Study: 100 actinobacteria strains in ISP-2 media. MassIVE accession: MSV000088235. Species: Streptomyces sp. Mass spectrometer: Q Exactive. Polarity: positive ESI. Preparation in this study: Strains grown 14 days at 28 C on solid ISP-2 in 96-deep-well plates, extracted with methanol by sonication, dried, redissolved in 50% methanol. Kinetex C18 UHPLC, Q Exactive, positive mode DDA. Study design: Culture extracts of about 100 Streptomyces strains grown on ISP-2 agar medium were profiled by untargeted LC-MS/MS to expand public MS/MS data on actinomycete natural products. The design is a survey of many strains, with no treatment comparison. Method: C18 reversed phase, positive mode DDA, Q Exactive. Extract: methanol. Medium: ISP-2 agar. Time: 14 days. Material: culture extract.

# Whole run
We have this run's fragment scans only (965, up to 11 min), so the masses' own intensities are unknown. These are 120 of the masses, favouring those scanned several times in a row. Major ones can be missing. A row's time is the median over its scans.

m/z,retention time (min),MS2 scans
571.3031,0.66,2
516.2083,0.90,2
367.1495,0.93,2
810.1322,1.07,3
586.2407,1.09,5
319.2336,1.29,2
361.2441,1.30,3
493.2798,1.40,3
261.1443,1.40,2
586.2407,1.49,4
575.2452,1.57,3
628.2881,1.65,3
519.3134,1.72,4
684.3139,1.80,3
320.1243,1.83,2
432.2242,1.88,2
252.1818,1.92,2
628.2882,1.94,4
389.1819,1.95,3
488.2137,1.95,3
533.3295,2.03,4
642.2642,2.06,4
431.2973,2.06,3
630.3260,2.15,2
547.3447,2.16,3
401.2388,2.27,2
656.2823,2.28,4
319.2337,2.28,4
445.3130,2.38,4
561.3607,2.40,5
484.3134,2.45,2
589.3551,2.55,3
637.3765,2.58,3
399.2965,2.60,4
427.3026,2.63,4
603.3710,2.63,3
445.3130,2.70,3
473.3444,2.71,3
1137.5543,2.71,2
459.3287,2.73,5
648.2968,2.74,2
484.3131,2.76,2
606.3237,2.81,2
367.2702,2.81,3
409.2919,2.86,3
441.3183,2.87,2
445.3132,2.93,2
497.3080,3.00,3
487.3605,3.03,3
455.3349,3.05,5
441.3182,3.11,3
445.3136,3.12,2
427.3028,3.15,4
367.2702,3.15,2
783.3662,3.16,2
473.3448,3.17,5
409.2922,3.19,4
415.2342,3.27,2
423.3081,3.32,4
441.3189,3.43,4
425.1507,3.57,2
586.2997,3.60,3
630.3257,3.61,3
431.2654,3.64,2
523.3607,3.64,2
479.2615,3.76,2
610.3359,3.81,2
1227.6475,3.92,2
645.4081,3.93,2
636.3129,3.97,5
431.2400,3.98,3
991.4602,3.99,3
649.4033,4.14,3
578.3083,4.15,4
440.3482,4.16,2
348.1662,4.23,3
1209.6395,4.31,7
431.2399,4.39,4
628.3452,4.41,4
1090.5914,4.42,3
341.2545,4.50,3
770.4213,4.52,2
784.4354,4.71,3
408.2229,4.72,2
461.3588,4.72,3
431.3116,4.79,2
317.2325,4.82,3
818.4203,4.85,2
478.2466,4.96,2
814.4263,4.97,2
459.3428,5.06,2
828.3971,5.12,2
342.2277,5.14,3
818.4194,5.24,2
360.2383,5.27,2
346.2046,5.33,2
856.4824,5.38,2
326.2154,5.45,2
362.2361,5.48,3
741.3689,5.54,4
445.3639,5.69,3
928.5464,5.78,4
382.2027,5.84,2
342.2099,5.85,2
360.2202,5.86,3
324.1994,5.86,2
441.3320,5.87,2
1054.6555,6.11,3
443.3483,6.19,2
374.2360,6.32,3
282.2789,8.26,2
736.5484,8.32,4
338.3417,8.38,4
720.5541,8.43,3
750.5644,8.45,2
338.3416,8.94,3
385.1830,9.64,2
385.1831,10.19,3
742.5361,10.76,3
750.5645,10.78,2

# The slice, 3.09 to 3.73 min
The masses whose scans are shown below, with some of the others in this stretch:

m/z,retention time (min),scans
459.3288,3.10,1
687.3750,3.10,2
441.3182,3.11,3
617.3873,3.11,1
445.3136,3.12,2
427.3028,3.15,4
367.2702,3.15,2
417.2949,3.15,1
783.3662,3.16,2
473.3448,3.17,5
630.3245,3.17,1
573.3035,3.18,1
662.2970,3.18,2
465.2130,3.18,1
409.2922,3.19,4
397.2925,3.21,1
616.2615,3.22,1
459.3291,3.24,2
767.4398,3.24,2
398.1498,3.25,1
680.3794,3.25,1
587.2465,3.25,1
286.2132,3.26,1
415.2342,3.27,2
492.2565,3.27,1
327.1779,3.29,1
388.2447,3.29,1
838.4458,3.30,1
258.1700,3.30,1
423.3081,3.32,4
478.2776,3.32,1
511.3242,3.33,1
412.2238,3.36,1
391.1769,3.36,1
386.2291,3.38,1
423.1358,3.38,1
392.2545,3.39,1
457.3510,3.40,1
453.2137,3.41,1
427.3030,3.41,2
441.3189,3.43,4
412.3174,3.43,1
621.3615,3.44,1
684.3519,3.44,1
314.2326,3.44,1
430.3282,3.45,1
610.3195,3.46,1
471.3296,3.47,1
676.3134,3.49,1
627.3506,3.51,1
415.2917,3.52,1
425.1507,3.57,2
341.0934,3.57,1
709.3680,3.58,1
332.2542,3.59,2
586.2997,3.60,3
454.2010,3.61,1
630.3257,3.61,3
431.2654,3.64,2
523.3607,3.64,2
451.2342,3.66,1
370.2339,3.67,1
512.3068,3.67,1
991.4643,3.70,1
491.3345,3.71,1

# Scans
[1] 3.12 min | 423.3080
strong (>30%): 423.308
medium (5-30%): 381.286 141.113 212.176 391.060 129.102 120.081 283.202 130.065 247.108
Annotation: Tentatively Leupeptin Pr-LL, CCC(=O)NC(CC(C)C)C(=O)NC(CC(C)C)C(=O)NC(C=O)CCCNC(=N)N or a related isomer (C21H40N6O4, [M+H-H2O]+). Another ion of the same compound would help confirm this.
Peak assignments:
- 120.081 C8H10N+
- 129.102 C6H13N2O+
- 130.065 C9H8N+
- 141.113 C6H13N4+
- 212.176 C11H22N3O+
- 283.202 C15H27N2O3+ loss of C6H12N4
- 381.286 C20H37N4O3+ loss of CH2N2
- 423.308 precursor

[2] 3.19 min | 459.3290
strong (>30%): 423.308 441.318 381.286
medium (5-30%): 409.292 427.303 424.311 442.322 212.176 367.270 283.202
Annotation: Tentative composition C21H43N6O5+. Another ion of the same compound would help confirm this.
Peak assignments:
- 212.176 C11H22N3O+
- 283.202 C15H27N2O3+ loss of C6H16N4O2
- 367.270 C19H35N4O3+ loss of C2H8N2O2
- 381.286 C20H37N4O3+ loss of CH6N2O2
- 409.292 C20H37N6O3+
- 423.308 C21H39N6O3+ loss of 2 H2O
- 427.303 C20H39N6O4+ loss of CH4O
- 441.318 C21H41N6O4+ loss of H2O

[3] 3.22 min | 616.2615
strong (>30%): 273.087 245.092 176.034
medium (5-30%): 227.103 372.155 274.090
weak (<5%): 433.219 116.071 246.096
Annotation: Tentative composition C27H39N5NaO10+. Another ion of the same compound would help confirm this.
Peak assignments:
- 116.071 C5H10NO2+
- 176.034 C9H6NO3+
- 227.103 C10H15N2O4+
- 245.092 C13H13N2O3+
- 273.087 C14H13N2O4+

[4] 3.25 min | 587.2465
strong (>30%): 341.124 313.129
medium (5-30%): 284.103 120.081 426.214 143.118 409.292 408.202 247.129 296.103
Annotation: Tentative composition C27H35N6O9+.
Peak assignments:
- 120.081 C8H10N+
- 143.118 C7H15N2O+
- 247.129 C10H19N2O5+
- 284.103 C15H14N3O3+
- 296.103 C16H14N3O3+

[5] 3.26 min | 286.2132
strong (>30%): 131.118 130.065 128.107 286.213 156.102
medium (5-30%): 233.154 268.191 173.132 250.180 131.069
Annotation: Ion C14H28N3O3+, likely [M+H]+ of C14H27N3O3; structure open. Class: Carboxylic acids and derivatives.
Peak assignments:
- 128.107 C7H14NO+ loss of C7H14N2O2
- 130.065 C9H8N+
- 131.118 C6H15N2O+ loss of C8H13NO2
- 156.102 C8H14NO2+ loss of C6H14N2O
- 173.132 C13H17+
- 286.213 precursor

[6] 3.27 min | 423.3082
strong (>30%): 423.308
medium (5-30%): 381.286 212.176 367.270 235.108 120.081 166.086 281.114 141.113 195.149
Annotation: Tentatively Leupeptin Pr-LL, CCC(=O)NC(CC(C)C)C(=O)NC(CC(C)C)C(=O)NC(C=O)CCCNC(=N)N or a related isomer (C21H40N6O4, [M+H-H2O]+). Another ion of the same compound would help confirm this.
Peak assignments:
- 120.081 C8H10N+
- 141.113 C6H13N4+
- 166.086 C9H12NO2+
- 195.149 C11H19N2O+
- 212.176 C11H22N3O+
- 235.108 C12H15N2O3+ loss of C9H24N4
- 367.270 C19H35N4O3+ loss of C2H4N2
- 381.286 C20H37N4O3+ loss of CH2N2
- 423.308 precursor

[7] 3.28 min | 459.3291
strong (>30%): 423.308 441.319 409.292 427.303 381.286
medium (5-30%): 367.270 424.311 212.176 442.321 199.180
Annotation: Tentative composition C21H43N6O5+. Another ion of the same compound would help confirm this.
Peak assignments:
- 199.180 C11H23N2O+
- 212.176 C11H22N3O+
- 367.270 C19H35N4O3+ loss of C2H8N2O2
- 381.286 C20H37N4O3+ loss of CH6N2O2
- 409.292 C20H37N6O3+
- 423.308 C21H39N6O3+ loss of 2 H2O
- 427.303 C20H39N6O4+ loss of CH4O
- 441.319 C21H41N6O4+ loss of H2O

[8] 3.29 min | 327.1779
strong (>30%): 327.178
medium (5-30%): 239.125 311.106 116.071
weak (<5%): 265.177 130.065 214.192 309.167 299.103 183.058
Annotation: Losses from the precursor: H2O to 309.167. Small ions: 130.065 C9H8N+, 116.071 C5H10NO2+. Often a marker: 130.065 (indole methylene); isomers are possible.

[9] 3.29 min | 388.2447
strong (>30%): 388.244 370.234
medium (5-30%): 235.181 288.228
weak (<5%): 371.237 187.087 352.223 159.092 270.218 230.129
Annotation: Losses from the precursor: H2O to 370.234. Ranked ion formulas (unconfirmed): C18H34N3O6+, score 0.80. Top candidate: [M+H]+ of C18H33N3O6. If C18H34N3O6+: fragment formulas: 370.234 C18H32N3O5+, 352.223 C18H30N3O4+, 288.228 C14H30N3O3+, 270.218 C14H28N3O2+, 235.181 C14H23N2O+, 187.087 C11H11N2O+, 159.092 C10H11N2+.

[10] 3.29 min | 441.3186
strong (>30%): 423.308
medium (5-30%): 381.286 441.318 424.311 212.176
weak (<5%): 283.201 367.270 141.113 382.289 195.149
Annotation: Leupeptin Pr-LL, C21H40N6O4, [M+H]+, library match (level 2). SMILES CCC(=O)NC(CC(C)C)C(=O)NC(CC(C)C)C(=O)NC(C=O)CCCN=C(N)N Stereochemistry is not determined. Belongs to Organic acids and derivatives / Carboxylic acids and derivatives.
Peak assignments:
- 141.113 C6H13N4+
- 195.149 C11H19N2O+
- 212.176 C11H22N3O+
- 283.201 C15H27N2O3+ loss of C6H14N4O
- 381.286 C20H37N4O3+ loss of CH4N2O
- 423.308 C21H39N6O3+ loss of H2O
- 441.318 precursor

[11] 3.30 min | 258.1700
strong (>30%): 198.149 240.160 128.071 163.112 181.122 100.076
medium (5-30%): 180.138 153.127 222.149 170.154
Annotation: Ion C13H24NO4+, likely [M+H]+ of C13H23NO4; structure open.
Peak assignments:
- 100.076 C5H10NO+ loss of C8H14O3
- 128.071 C6H10NO2+ loss of C7H14O2
- 153.127 C10H17O+ loss of C3H7NO3
- 163.112 C11H15O+
- 170.154 C10H20NO+ loss of C3H4O3
- 180.138 C11H18NO+ loss of C2H6O3
- 181.122 C11H17O2+ loss of C2H7NO2
- 198.149 C11H20NO2+ loss of C2H4O2
- 222.149 C13H20NO2+ loss of 2 H2O
- 240.160 C13H22NO3+ loss of H2O
Ranked candidates for C13H23NO4 [M+H]+:
- CC(=O)NC(C)C(=O)CCCCCC(C)C(=O)O (in silico), p=0.13
- something else, p=0.87

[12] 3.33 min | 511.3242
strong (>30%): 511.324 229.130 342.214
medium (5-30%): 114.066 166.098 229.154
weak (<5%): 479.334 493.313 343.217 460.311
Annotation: Losses from the precursor: H2O to 493.313.

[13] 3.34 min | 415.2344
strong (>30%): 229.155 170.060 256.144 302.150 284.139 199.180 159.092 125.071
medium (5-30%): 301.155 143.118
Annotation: Tentative composition C22H31N4O4+.
Peak assignments:
- 125.071 C6H9N2O+
- 143.118 C7H15N2O+
- 159.092 C10H11N2+
- 170.060 C11H8NO+
- 199.180 C11H23N2O+
- 229.155 C11H21N2O3+ loss of C11H10N2O
- 256.144 C15H18N3O+ loss of C7H13NO3
- 284.139 C16H18N3O2+ loss of C6H13NO2
- 301.155 C17H21N2O3+ loss of C5H10N2O
- 302.150 C16H20N3O3+ loss of C6H11NO
Ranked candidates for C22H30N4O4 [M+H]+:
- CCC(C)C(NC(=O)C1CCCN1C(=O)C(N)Cc1c[nH]c2ccccc12)C(=O)O, p=0.12
- CC(C)CC(NC(=O)C1CCCN1C(=O)C(N)Cc1c[nH]c2ccccc12)C(=O)O, p=0.09
- CC(C)C(NC(=O)C1CCN(C(=O)C(N)Cc2c[nH]c3ccccc23)CC1)C(=O)O, p=0.05
- COC(=O)C(NC(=O)C1CCCN1C(=O)C(N)Cc1c[nH]c2ccccc12)C(C)C (in silico), p=0.03
- something else, p=0.71

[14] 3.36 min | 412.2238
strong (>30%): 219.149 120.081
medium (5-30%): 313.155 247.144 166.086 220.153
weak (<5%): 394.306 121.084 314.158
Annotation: Ion C23H30N3O4+, likely [M+H]+ of C23H29N3O4; structure open.
Peak assignments:
- 120.081 C8H10N+
- 166.086 C9H12NO2+
- 219.149 C13H19N2O+ loss of C10H11NO3
- 247.144 C14H19N2O2+ loss of C9H11NO2
- 313.155 C18H21N2O3+ loss of C5H9NO
Ranked candidates for C23H29N3O4 [M+H]+:
- Val-Phe-Phe, CC(C)C(N)C(=O)NC(Cc1ccccc1)C(=O)NC(Cc1ccccc1)C(=O)O, p=0.22
- Phe-Val-Phe, CC(C)C(NC(=O)C(N)Cc1ccccc1)C(=O)NC(Cc1ccccc1)C(=O)O, p=0.07
- something else, p=0.71

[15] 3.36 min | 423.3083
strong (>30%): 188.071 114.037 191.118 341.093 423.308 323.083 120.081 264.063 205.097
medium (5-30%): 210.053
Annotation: Ion formula C21H39N6O3+; adduct and structure open. Another ion of the same compound would help confirm this.

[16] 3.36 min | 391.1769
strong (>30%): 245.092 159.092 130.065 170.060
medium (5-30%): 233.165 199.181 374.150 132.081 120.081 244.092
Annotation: [M+H]+ of H-trp-trp-oh (C22H22N4O3); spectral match. NC(Cc1c[nH]c2ccccc12)C(=O)NC(Cc1c[nH]c2ccccc12)C(=O)O. (Organic acids and derivatives > Carboxylic acids and derivatives).
Peak assignments:
- 120.081 C8H10N+
- 130.065 C9H8N+ indolylmethyl (quinolinium)
- 132.081 C9H10N+ from *Cc1c[nH]c2ccccc12
- 159.092 C10H11N2+ tryptophan immonium
- 170.060 C11H8NO+
- 245.092 C13H13N2O3+ loss of C9H10N2
- 374.150 C22H20N3O3+ loss of NH3

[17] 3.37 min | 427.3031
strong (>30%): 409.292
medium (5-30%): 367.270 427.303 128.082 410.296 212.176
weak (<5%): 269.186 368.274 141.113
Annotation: C20H38N6O4, [M+H]+: leupeptin or an isomer (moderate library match). CC(=O)NC(CC(C)C)C(=O)NC(CC(C)C)C(=O)NC(C=O)CCCN=C(N)N. Compound class: Organic acids and derivatives / Carboxylic acids and derivatives.
Peak assignments:
- 141.113 C6H13N4+
- 212.176 C11H22N3O+
- 269.186 C14H25N2O3+ loss of C6H14N4O
- 367.270 C19H35N4O3+ loss of CH4N2O
- 409.292 C20H37N6O3+ loss of H2O
- 427.303 precursor

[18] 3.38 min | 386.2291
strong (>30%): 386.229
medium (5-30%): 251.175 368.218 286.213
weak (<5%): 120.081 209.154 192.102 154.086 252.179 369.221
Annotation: Ion C18H32N3O6+; neutral C18H31N3O6, RDBE 5; structure open.
Peak assignments:
- 120.081 C8H10N+
- 154.086 C8H12NO2+
- 192.102 C11H14NO2+ loss of C7H18N2O4
- 209.154 C13H21O2+ loss of C5H11N3O4
- 251.175 C14H23N2O2+ loss of C4H9NO4
- 286.213 C14H28N3O3+ loss of C4H4O3
- 368.218 C18H30N3O5+ loss of H2O
- 386.229 precursor

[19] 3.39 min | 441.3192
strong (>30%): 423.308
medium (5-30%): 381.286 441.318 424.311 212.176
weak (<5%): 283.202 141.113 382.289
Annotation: C21H40N6O4, seen as [M+H]+. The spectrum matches Leupeptin Pr-LL, CCC(=O)NC(CC(C)C)C(=O)NC(CC(C)C)C(=O)NC(C=O)CCCN=C(N)N (MSI level 2). A positional isomer or stereoisomer could give the same spectrum. (Organic acids and derivatives / Carboxylic acids and derivatives).
Peak assignments:
- 141.113 C6H13N4+
- 212.176 C11H22N3O+
- 283.202 C15H27N2O3+ loss of C6H14N4O
- 381.286 C20H37N4O3+ loss of CH4N2O
- 423.308 C21H39N6O3+ loss of H2O
- 441.318 precursor

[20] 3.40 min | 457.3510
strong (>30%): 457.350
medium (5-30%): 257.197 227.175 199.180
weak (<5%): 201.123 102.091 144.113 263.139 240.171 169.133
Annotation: Small ions: 144.113 C6H14N3O+. Ranked ion formulas (unconfirmed): C22H45N6O4+, score 0.26.

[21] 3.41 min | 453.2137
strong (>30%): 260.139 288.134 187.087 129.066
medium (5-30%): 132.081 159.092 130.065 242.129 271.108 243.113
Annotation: Tentatively CC(O)C(N)C(=O)NC(Cc1c[nH]c2ccccc12)C(=O)NC(Cc1ccccc1)C(=O)O or a related isomer (C24H28N4O5, [M+H]+). Class: Polypeptides.
Peak assignments:
- 129.066 C5H9N2O2+
- 130.065 C9H8N+
- 132.081 C9H10N+
- 159.092 C10H11N2+
- 187.087 C11H11N2O+
- 242.129 C14H16N3O+
- 243.113 C14H15N2O2+
- 260.139 C14H18N3O2+ loss of C10H11NO3
- 271.108 C15H15N2O3+ loss of C9H14N2O2
- 288.134 C15H18N3O3+ loss of C9H11NO2
Ranked candidates for C24H28N4O5 [M+H]+:
- CC(O)C(N)C(=O)NC(Cc1c[nH]c2ccccc12)C(=O)NC(Cc1ccccc1)C(=O)O, p=0.37
- something else, p=0.63

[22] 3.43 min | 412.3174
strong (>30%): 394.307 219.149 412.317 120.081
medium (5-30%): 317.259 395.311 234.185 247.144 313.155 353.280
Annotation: Tentative composition C22H42N3O4+.
Peak assignments:
- 120.081 C8H10N+
- 219.149 C13H19N2O+
- 234.185 C15H24NO+ loss of C7H18N2O3
- 317.259 C20H33N2O+
- 353.280 C20H37N2O3+ loss of C2H5NO
- 394.307 C22H40N3O3+ loss of H2O
- 412.317 precursor

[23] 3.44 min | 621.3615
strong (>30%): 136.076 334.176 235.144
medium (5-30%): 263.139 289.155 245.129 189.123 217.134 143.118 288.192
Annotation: Small ions: 136.076 C8H10NO+. Often a marker: 136.076 (tyrosine immonium); isomers are possible.

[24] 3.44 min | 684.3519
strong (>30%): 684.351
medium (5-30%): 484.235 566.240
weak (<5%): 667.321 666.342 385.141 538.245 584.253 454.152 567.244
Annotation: Formula only (level 4): C34H46FN7O7, [M+H]+.
Peak assignments:
- 454.152 C22H21FN5O5+
- 566.240 C29H33FN5O6+ loss of C5H14N2O
- 584.253 C29H35FN5O7+ loss of C5H12N2
- 666.342 C34H45FN7O6+ loss of H2O
- 667.321 C34H44FN6O7+ loss of NH3
- 684.351 precursor

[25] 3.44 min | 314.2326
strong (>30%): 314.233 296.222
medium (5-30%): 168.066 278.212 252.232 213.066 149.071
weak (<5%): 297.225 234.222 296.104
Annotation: Tentative composition C17H32NO4+.
Peak assignments:
- 168.066 C8H10NO3+
- 234.222 C16H28N+ loss of CH4O4
- 252.232 C16H30NO+ loss of CH2O3
- 278.212 C17H28NO2+ loss of 2 H2O
- 296.222 C17H30NO3+ loss of H2O
- 314.233 precursor

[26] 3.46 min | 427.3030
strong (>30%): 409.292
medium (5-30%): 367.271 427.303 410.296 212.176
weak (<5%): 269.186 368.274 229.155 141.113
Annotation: C20H38N6O4, [M+H]+: leupeptin or an isomer (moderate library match). CC(=O)NC(CC(C)C)C(=O)NC(CC(C)C)C(=O)NC(C=O)CCCN=C(N)N. (Carboxylic acids and derivatives).
Peak assignments:
- 141.113 C6H13N4+
- 212.176 C11H22N3O+
- 269.186 C14H25N2O3+ loss of C6H14N4O
- 367.271 C19H35N4O3+ loss of CH4N2O
- 409.292 C20H37N6O3+ loss of H2O
- 427.303 precursor

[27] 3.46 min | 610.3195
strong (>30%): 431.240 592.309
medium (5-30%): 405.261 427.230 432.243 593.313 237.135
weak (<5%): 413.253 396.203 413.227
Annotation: Losses from the precursor: H2O to 592.309.

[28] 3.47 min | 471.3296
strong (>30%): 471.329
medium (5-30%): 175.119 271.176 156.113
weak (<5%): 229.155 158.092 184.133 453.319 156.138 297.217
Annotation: Ion C22H43N6O5+, likely [M+H]+ of C22H42N6O5; structure open.
Peak assignments:
- 156.113 C7H14N3O+
- 156.138 C9H18NO+
- 158.092 C6H12N3O2+
- 175.119 C6H15N4O2+
- 184.133 C10H18NO2+
- 229.155 C11H21N2O3+
- 271.176 C12H23N4O3+
- 297.217 C16H29N2O3+ loss of C6H14N4O2
- 453.319 C22H41N6O4+ loss of H2O
- 471.329 precursor

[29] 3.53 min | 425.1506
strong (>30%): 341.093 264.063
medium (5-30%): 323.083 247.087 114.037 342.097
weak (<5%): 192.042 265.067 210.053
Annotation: Tentative composition C16H30N2O7PS+. Another ion of the same compound would help confirm this.
Peak assignments:
- 114.037 C5H8NS+
- 192.042 C6H11NO4P+
- 247.087 C6H20N2O4PS+ loss of C10H10O3
- 264.063 C9H15NO6P+ loss of C7H15NOS
- 323.083 C11H20N2O5PS+ loss of C5H10O2
- 341.093 C11H22N2O6PS+ loss of C5H8O

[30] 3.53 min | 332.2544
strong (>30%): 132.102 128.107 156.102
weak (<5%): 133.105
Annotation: Ion C16H34N3O4+, likely [M+NH4]+ of C16H30N2O4; structure open. Class: Carboxylic acids and derivatives.
Peak assignments:
- 128.107 C7H14NO+
- 132.102 C6H14NO2+
- 156.102 C8H14NO2+ loss of C8H20N2O2

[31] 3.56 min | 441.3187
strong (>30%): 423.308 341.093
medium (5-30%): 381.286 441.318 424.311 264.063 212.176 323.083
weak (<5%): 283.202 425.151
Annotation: Likely Leupeptin Pr-LL, CCC(=O)NC(CC(C)C)C(=O)NC(CC(C)C)C(=O)NC(C=O)CCCNC(=N)N or a close isomer (C21H40N6O4, [M+H]+). Class: Carboxylic acids and derivatives.
Peak assignments:
- 212.176 C11H22N3O+
- 381.286 C20H37N4O3+ loss of CH4N2O
- 423.308 C21H39N6O3+ loss of H2O
- 441.318 precursor

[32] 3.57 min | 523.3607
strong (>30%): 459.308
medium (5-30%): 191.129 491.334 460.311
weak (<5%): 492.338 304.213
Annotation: Losses from the precursor: CH4O to 491.334.

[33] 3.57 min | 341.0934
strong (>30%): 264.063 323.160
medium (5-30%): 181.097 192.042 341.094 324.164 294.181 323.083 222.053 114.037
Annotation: Losses from the precursor: H2O to 323.083.

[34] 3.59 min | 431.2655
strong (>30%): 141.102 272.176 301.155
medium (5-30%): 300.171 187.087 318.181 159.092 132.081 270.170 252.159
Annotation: Tentatively CCC(C)C(NC(=O)C(N)CC(C)C)C(=O)NC(Cc1c[nH]c2ccccc12)C(=O)O or a related isomer (C23H34N4O4, [M+H]+).
Peak assignments:
- 132.081 C9H10N+
- 141.102 C7H13N2O+
- 159.092 C10H11N2+
- 187.087 C11H11N2O+
- 252.159 C14H22NO3+ loss of C9H13N3O
- 270.170 C14H24NO4+ loss of C9H11N3
- 272.176 C16H22N3O+ loss of C7H13NO3
- 300.171 C17H22N3O2+ loss of C6H13NO2
- 301.155 C17H21N2O3+ loss of C6H14N2O
- 318.181 C17H24N3O3+ loss of C6H11NO

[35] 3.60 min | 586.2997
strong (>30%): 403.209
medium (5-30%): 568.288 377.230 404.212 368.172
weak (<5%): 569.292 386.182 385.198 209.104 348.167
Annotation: Losses from the precursor: H2O to 568.288. Ranked ion formulas (unconfirmed): C30H45NNaO9+, score 0.17.

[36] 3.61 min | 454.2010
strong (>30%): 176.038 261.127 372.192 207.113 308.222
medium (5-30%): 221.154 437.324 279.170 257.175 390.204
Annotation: Ion C21H32N3O6S+, likely [M+H]+ of C21H31N3O6S; structure open. Class: Polypeptides.
Peak assignments:
- 176.038 C6H10NO3S+
- 207.113 C11H15N2O2+
- 221.154 C14H21O2+
- 257.175 C14H25O4+ loss of C7H7N3O2S
- 279.170 C15H23N2O3+ loss of C6H9NO3S
- 308.222 C18H30NO3+ loss of C3H2N2O3S
- 372.192 C20H26N3O4+
- 390.204 C20H28N3O5+ loss of CH4OS
Ranked candidates for C21H31N3O6S [M+H]+:
- CC(C)CC(NC(=O)C(CCS(C)=O)NC=O)C(=O)NC(Cc1ccccc1)C(=O)O (in silico), p=0.12
- something else, p=0.88

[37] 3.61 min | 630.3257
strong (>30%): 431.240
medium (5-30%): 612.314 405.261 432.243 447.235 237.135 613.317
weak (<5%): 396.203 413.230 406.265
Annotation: Losses from the precursor: H2O to 612.314. Ranked ion formulas (unconfirmed): C32H49NNaO10+, score 0.55. Top candidate: [M+Na]+ of C32H49NO10. If C32H49NNaO10+: assigned ions: 612.314 C32H47NNaO9+, 447.235 C23H36NaO7+, 431.240 C23H36NaO6+, 413.230 C23H34NaO5+, 405.261 C22H38NaO5+, 396.203 C20H30NO7+, 237.135 C10H21O6+.

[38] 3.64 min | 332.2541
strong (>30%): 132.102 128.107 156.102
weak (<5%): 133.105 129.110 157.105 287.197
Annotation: Ion C16H34N3O4+, likely [M+NH4]+ of C16H30N2O4; structure open. Class: Carboxylic acids and derivatives.
Peak assignments:
- 128.107 C7H14NO+
- 132.102 C6H14NO2+
- 156.102 C8H14NO2+ loss of C8H20N2O2

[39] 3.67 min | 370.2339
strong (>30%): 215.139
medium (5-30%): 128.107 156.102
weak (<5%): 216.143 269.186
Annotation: Ion C18H32N3O5+, likely [M+H]+ of C18H31N3O5; structure open.
Peak assignments:
- 128.107 C7H14NO+
- 156.102 C8H14NO2+
- 215.139 C10H19N2O3+ loss of C8H13NO2
Ranked candidates for C18H31N3O5 [M+H]+:
- CCC(C)C(NC(C)=O)C(=O)N1CCCC1C(=O)NC(C(=O)O)C(C)C (in silico), p=0.10
- CC(=O)NC(CC(C)C)C(=O)N1CCCC1C(=O)NC(C(=O)O)C(C)C (in silico), p=0.03
- something else, p=0.87

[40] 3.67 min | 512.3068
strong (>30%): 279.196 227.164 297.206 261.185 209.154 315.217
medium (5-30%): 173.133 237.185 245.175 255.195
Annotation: Tentative composition C23H46NO11+.
Peak assignments:
- 173.133 C13H17+
- 209.154 C13H21O2+
- 227.164 C13H23O3+
- 237.185 C15H25O2+
- 245.175 C13H25O4+
- 255.195 C15H27O3+
- 261.185 C17H25O2+
- 279.196 C17H27O3+
- 315.217 C17H31O5+ loss of C6H15NO6

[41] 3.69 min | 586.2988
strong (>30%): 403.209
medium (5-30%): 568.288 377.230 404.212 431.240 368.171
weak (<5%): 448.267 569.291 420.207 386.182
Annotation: Losses from the precursor: H2O to 568.288. Ranked ion formulas (unconfirmed): C30H45NNaO9+, score 0.41.

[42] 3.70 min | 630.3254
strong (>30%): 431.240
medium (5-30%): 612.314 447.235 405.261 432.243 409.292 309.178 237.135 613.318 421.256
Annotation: Losses from the precursor: H2O to 612.314. Ranked ion formulas (unconfirmed): C32H49NNaO10+, score 0.42.

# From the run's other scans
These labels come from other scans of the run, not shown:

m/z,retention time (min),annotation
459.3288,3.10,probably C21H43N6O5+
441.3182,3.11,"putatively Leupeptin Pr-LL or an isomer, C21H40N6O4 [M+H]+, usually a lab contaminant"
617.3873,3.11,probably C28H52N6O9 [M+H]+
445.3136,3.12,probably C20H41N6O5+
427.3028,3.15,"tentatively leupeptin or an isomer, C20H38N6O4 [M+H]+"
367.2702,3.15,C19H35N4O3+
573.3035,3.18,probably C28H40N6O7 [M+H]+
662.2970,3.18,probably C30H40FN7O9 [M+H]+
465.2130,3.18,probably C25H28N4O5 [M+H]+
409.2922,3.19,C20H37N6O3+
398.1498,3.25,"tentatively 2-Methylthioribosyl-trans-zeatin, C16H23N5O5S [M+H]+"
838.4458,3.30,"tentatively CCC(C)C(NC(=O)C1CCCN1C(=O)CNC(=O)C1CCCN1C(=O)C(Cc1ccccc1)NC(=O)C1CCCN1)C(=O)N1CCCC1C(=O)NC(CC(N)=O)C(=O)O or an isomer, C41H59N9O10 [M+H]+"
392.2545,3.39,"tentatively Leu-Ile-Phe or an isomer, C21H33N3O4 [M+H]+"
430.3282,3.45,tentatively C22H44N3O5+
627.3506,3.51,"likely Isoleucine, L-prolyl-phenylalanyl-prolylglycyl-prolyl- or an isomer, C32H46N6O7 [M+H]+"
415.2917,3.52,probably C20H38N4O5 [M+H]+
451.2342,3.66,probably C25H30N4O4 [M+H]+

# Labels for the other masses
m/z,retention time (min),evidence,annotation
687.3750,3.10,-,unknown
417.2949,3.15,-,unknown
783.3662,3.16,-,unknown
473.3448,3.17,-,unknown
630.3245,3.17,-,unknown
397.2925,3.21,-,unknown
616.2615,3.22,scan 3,tentatively C27H39N5NaO10+
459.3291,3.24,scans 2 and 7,tentatively C21H43N6O5+
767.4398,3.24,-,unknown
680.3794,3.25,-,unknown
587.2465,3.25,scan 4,tentatively C27H35N6O9+
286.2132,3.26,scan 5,probably C14H27N3O3 [M+H]+
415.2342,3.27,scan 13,tentatively C22H31N4O4+
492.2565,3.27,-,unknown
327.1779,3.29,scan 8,unknown
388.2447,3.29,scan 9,unknown
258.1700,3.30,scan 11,probably C13H23NO4 [M+H]+
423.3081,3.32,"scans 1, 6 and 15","tentatively Leupeptin Pr-LL or an isomer, C21H40N6O4 [M+H-H2O]+, usually a lab contaminant"
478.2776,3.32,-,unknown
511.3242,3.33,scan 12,unknown
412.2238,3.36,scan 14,probably C23H29N3O4 [M+H]+
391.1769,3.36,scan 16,"putatively H-trp-trp-oh, C22H22N4O3 [M+H]+"
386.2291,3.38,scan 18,C18H32N3O6+
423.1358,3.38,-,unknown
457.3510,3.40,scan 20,unknown
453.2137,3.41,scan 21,"tentatively CC(O)C(N)C(=O)NC(Cc1c[nH]c2ccccc12)C(=O)NC(Cc1ccccc1)C(=O)O or an isomer, C24H28N4O5 [M+H]+"
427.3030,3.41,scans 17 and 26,"tentatively leupeptin or an isomer, C20H38N6O4 [M+H]+"
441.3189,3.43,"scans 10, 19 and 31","putatively Leupeptin Pr-LL or an isomer, C21H40N6O4 [M+H]+, usually a lab contaminant"
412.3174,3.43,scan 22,tentatively C22H42N3O4+
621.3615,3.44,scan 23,unknown
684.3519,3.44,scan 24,probably C34H46FN7O7 [M+H]+
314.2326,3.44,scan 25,tentatively C17H32NO4+
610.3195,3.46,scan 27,unknown
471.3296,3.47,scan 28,probably C22H42N6O5 [M+H]+
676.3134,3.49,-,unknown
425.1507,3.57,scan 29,tentatively C16H30N2O7PS+
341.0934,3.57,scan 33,unknown
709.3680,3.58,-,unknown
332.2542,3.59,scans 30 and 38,probably C16H30N2O4 [M+NH4]+
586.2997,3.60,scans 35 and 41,unknown
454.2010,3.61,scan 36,probably C21H31N3O6S [M+H]+
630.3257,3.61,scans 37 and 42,unknown
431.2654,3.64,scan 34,"tentatively CCC(C)C(NC(=O)C(N)CC(C)C)C(=O)NC(Cc1c[nH]c2ccccc12)C(=O)O or an isomer, C23H34N4O4 [M+H]+"
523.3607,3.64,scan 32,unknown
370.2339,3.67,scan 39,probably C18H31N3O5 [M+H]+
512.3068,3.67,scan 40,tentatively C23H46NO11+
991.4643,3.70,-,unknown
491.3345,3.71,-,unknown